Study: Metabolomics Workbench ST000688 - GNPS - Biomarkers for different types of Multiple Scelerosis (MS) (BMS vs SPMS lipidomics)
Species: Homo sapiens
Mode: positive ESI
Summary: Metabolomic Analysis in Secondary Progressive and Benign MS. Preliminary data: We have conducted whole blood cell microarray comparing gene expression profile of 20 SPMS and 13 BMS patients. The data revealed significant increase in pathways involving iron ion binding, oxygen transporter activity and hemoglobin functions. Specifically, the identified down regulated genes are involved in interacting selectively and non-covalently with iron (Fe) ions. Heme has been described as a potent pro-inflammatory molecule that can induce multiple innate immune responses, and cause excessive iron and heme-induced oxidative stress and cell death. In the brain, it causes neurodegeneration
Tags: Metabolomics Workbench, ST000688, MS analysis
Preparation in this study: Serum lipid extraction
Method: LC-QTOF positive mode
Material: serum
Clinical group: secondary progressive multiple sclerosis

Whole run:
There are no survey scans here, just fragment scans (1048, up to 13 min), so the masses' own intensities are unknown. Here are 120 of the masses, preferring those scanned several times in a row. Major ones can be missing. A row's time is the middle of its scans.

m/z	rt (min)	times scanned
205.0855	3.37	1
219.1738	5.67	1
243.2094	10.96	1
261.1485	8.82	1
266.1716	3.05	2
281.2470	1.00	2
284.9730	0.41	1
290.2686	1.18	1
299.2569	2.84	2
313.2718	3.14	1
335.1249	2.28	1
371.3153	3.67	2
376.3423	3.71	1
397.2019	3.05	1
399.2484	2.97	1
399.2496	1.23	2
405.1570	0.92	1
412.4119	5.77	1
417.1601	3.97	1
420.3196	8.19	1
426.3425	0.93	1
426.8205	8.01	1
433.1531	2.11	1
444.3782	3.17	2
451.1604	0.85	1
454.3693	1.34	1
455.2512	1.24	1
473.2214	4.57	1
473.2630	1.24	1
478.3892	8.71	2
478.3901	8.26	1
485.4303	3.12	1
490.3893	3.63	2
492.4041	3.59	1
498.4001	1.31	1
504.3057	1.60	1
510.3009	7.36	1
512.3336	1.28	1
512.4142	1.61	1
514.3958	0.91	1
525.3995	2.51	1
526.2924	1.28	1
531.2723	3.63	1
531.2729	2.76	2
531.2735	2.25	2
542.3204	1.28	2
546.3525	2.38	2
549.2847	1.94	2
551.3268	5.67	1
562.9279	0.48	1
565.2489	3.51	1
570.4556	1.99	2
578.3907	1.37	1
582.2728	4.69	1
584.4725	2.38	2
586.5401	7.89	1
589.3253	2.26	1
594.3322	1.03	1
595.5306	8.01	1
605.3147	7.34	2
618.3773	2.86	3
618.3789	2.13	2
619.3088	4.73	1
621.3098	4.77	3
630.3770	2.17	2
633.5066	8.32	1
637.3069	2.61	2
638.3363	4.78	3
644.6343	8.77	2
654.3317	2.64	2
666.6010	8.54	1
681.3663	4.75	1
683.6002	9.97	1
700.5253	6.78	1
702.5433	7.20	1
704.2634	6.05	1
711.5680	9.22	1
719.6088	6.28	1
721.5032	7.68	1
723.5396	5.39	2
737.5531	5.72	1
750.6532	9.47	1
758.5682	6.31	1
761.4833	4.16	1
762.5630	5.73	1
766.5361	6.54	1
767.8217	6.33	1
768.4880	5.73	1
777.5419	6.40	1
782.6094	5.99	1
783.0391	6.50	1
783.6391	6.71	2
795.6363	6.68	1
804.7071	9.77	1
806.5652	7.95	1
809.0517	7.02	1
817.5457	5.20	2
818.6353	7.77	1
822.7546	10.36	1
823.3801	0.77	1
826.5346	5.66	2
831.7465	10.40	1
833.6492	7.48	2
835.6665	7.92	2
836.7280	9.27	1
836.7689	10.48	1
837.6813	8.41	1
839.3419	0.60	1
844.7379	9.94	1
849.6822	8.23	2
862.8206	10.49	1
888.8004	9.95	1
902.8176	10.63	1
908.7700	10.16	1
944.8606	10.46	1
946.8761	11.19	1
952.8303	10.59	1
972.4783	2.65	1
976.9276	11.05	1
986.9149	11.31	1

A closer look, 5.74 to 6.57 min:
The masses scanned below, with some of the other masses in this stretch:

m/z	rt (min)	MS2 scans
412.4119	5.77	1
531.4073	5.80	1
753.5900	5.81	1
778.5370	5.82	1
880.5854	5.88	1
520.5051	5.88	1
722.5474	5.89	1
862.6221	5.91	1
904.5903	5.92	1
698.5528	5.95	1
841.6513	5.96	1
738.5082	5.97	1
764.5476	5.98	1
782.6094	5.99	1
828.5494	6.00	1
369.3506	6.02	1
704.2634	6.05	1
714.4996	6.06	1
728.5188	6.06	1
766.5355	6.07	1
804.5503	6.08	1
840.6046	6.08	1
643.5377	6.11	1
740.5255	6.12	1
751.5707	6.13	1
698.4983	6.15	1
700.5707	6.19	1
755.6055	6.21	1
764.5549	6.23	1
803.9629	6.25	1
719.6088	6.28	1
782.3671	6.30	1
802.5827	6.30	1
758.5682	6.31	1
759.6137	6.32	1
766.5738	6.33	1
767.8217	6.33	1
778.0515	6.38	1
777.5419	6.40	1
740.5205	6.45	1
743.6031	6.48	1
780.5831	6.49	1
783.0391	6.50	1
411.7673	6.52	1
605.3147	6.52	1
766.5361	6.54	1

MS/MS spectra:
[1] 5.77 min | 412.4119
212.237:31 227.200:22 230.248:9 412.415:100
Likely formula C26H53NO2 ([M+H]+, ion C26H54NO2+). Confidence 1.00. Class: Fatty Acyls.
Candidates for C26H53NO2 [M+H]+, with the chance of each: CCCCCCCCCCCCNCCOC(=O)CCCCCCCCCCC (in silico), p=14%; something else, p=86%
Assigned peaks: 212.237 C14H30N+; 227.200 C14H27O2+; 230.248 C14H32NO+; 412.415 C26H54NO2+ (precursor)

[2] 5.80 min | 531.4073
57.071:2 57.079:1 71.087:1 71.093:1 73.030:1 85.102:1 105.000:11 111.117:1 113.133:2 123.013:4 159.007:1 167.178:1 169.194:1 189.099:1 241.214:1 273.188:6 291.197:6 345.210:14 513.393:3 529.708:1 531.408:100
C30H58O5S, [M+H]+, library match (level 2). SMILES CCCCCCCCCCCCOC(=O)CCSCCC(=O)OCCCCCCC(O)CCCCC Chain isomers are possible. (Organic acids and derivatives / Carboxylic acids and derivatives).
Assigned peaks: 85.102 C6H13+; 105.000 C3H5O2S+; 111.117 C8H15+; 113.133 C8H17+; 169.194 C12H25+; 241.214 C15H29O2+; 273.188 C15H29O2S+; 291.197 C18H27O3+; 345.210 C18H33O4S+; 531.408 C30H59O5S+ (precursor)

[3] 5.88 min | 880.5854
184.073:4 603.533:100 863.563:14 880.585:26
Likely formula C45H83O13P ([M+NH4]+, ion C45H87NO13P+). Confidence 1.00. Class: Glycerophospholipids.
Assigned peaks: 184.073 C5H15NO4P+; 603.533 C39H71O4+; 863.563 C45H84O13P+; 880.585 C45H87NO13P+ (precursor)

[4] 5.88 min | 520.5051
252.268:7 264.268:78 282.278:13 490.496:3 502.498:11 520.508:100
Ion formula C34H66NO2+; adduct and structure open. Confidence 1.00. Class: Sphingolipids.
Assigned peaks: 252.268 C17H34N+; 264.268 C18H34N+; 282.278 C18H36NO+; 502.498 C34H64NO+; 520.508 C34H66NO2+ (precursor)

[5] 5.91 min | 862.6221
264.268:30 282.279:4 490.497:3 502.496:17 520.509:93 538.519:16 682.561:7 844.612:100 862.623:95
Tentatively the lipid Hex2Cer 34:1;O2 (C46H87NO13, [M+H]+). Confidence 0.67.
Assigned peaks: 264.268 C18H34N+; 282.279 C18H36NO+; 502.496 C34H64NO+; 520.509 C34H66NO2+; 538.519 C34H68NO3+; 682.561 C40H76NO7+; 844.612 C46H86NO12+; 862.623 C46H88NO13+ (precursor)

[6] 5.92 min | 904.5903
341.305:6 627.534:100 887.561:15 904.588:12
Likely formula C47H83O13P ([M+NH4]+, ion C47H87NO13P+). Confidence 0.99. Class: Glycerophospholipids.
Assigned peaks: 341.305 C21H41O3+; 627.534 C41H71O4+; 887.561 C47H84O13P+; 904.588 C47H87NO13P+ (precursor)

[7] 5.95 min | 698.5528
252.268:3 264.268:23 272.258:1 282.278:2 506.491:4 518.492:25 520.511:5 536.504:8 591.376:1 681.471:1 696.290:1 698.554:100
Fragments are those of a hexosylceramide. Mass fits HexCer 18:1;O2/16:1, C40H75NO8, as [M+H]+.
Assigned peaks: 252.268 C17H34N+; 264.268 C18H34N+; 272.258 C16H34NO2+; 282.278 C18H36NO+; 506.491 C33H64NO2+; 518.492 C34H64NO2+; 520.511 C34H66NO2+; 536.504 C34H66NO3+; 698.554 C40H76NO8+ (precursor)

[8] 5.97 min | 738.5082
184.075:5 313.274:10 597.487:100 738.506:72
Ion formula C41H73NO8P+; adduct and structure open. Confidence 0.99. Class: Glycerophospholipids.
Assigned peaks: 313.274 C19H37O3+; 597.487 C39H65O4+; 738.506 C41H73NO8P+ (precursor)

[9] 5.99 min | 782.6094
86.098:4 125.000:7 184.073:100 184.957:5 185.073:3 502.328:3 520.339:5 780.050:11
The ion is best explained as C45H85NO7P+.
Assigned peaks: 125.000 C2H6O4P+; 184.073 C5H15NO4P+; 520.339 C26H51NO7P+

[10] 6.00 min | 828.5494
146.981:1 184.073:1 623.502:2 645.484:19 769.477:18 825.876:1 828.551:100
Likely formula C46H80NO8P ([M+Na]+, ion C46H80NNaO8P+). Confidence 0.92. Class: Glycerophospholipids.
Assigned peaks: 146.981 C2H5NaO4P+; 769.477 C43H71NaO8P+; 828.551 C46H80NNaO8P+ (precursor)

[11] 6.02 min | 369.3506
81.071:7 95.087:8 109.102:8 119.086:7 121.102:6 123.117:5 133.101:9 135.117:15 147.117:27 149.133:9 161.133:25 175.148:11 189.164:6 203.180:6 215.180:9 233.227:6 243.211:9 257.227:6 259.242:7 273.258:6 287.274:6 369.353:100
Ion formula C27H45+; adduct and structure open. Confidence 1.00. Class: Steroids and steroid derivatives.
Assigned peaks: 95.087 C7H11+; 109.102 C8H13+; 119.086 C9H11+; 121.102 C9H13+; 123.117 C9H15+; 133.101 C10H13+; 135.117 C10H15+; 147.117 C11H15+; 149.133 C11H17+; 161.133 C12H17+; 175.148 C13H19+; 189.164 C14H21+; 203.180 C15H23+; 215.180 C16H23+; 233.227 C17H29+; 243.211 C18H27+; 257.227 C19H29+; 259.242 C19H31+; 273.258 C20H33+; 287.274 C21H35+; 369.353 C27H45+ (precursor)

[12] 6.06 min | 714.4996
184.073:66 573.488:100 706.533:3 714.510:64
Best ion formula, uncertain: C39H73NO8P+. Confidence 0.80.
Assigned peaks: 184.073 C5H15NO4P+; 573.488 C37H65O4+; 714.510 C39H73NO8P+ (precursor)

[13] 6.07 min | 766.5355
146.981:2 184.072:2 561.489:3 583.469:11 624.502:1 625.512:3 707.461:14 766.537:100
Ion formula C41H78NNaO8P+; adduct and structure open. Confidence 0.98. Class: Glycerophospholipids.
Assigned peaks: 146.981 C2H5NaO4P+; 624.502 C40H66NO4+; 707.461 C38H69NaO8P+; 766.537 C41H78NNaO8P+ (precursor)

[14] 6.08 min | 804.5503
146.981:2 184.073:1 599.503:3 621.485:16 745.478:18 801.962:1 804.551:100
Likely formula C44H80NO8P ([M+Na]+, ion C44H80NNaO8P+). Confidence 0.92. Class: Glycerophospholipids.
Assigned peaks: 146.981 C2H5NaO4P+; 745.478 C41H71NaO8P+; 804.551 C44H80NNaO8P+ (precursor)

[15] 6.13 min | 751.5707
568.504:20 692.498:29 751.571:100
Lipid SM 36:2;O2 (C41H81N2O6P, [M+Na]+); chains and positions are not fixed. Confidence 0.90.
Assigned peaks: 692.498 C38H72NNaO6P+; 751.571 C41H81N2NaO6P+ (precursor)

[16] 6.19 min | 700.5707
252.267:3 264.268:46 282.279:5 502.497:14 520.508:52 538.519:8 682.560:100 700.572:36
hexosylceramide; HexCer 18:1;O2/16:0; C40H77NO8; [M+H]+. Double-bond positions are not determined.
Assigned peaks: 264.268 C18H34N+; 282.279 C18H36NO+; 502.497 C34H64NO+; 520.508 C34H66NO2+; 538.519 C34H68NO3+; 682.560 C40H76NO7+; 700.572 C40H78NO8+ (precursor)

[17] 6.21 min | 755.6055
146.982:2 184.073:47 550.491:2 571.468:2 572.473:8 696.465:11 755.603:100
Likely formula C43H83N2O6P ([M+H]+, ion C43H84N2O6P+). Confidence 0.98. Class: Sphingolipids.
Assigned peaks: 184.073 C5H15NO4P+; 755.603 C43H84N2O6P+ (precursor)

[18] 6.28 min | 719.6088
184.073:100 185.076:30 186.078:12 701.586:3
sphingomyelin; SM 35:0;O2; C40H83N2O6P; [M+H]+. Only the total of carbons and double bonds is known.
Assigned peaks: 184.073 C5H15NO4P+

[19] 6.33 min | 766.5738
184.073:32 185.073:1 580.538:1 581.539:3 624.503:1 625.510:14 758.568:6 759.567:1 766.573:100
Level 3: PC O-36:5 | C44H80NO7P | [M+H]+. Sum composition; the individual chains are not resolved.
Assigned peaks: 184.073 C5H15NO4P+; 766.573 C44H81NO7P+ (precursor)

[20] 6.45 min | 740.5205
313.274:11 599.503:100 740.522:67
Ion formula C41H75NO8P+; adduct and structure open. Confidence 1.00. Class: Glycerophospholipids.
Assigned peaks: 313.274 C19H37O3+; 599.503 C39H67O4+; 740.522 C41H75NO8P+ (precursor)

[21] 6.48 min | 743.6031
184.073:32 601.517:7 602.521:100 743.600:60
Ion formula C42H84N2O6P+; adduct and structure open. This scan alone may not settle the call.

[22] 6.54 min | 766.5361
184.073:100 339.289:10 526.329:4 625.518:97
Ion formula C43H77NO8P+; adduct and structure open. Confidence 1.00. Class: Glycerophospholipids.
Assigned peaks: 184.073 C5H15NO4P+; 339.289 C21H39O3+; 526.329 C28H49NO6P+

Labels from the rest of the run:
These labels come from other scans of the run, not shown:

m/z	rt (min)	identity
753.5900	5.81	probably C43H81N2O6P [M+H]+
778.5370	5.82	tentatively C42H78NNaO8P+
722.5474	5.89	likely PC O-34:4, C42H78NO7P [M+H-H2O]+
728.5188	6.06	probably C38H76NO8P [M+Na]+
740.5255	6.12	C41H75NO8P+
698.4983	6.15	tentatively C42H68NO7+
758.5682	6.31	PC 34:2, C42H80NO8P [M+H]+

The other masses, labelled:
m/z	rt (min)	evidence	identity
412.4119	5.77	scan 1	probably C26H53NO2 [M+H]+
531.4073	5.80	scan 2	putatively CCCCCCCCCCCCOC(=O)CCSCCC(=O)OCCCCCCC(O)CCCCC or an isomer, C30H58O5S [M+H]+, usually a lab contaminant
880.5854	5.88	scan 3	probably C45H83O13P [M+NH4]+
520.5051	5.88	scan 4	C34H66NO2+
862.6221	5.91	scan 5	tentatively Hex2Cer 34:1;O2, C46H87NO13 [M+H]+
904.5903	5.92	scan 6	probably C47H83O13P [M+NH4]+
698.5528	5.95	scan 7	HexCer 18:1;O2/16:1, C40H75NO8 [M+H]+
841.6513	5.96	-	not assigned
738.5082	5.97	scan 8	C41H73NO8P+
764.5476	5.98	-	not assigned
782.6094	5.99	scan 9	C45H85NO7P+
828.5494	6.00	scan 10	probably C46H80NO8P [M+Na]+
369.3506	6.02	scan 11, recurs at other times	C27H45+ (perhaps background, or a peak's tail)
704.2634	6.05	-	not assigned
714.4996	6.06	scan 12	tentatively C39H73NO8P+
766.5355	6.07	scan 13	C41H78NNaO8P+
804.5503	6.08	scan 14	probably C44H80NO8P [M+Na]+
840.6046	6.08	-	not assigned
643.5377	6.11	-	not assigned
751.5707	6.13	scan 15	SM 36:2;O2, C41H81N2O6P [M+Na]+
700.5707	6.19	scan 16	HexCer 18:1;O2/16:0, C40H77NO8 [M+H]+
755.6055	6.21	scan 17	probably C43H83N2O6P [M+H]+
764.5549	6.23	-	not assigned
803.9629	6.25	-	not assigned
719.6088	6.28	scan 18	SM 35:0;O2, C40H83N2O6P [M+H]+
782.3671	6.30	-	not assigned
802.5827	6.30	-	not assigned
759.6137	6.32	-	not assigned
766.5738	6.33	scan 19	PC O-36:5, C44H80NO7P [M+H]+
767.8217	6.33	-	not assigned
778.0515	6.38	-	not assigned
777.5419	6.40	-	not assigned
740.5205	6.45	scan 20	C41H75NO8P+
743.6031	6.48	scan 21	probably C42H84N2O6P+
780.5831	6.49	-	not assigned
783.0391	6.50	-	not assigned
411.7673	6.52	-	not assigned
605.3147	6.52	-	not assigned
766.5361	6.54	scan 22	C43H77NO8P+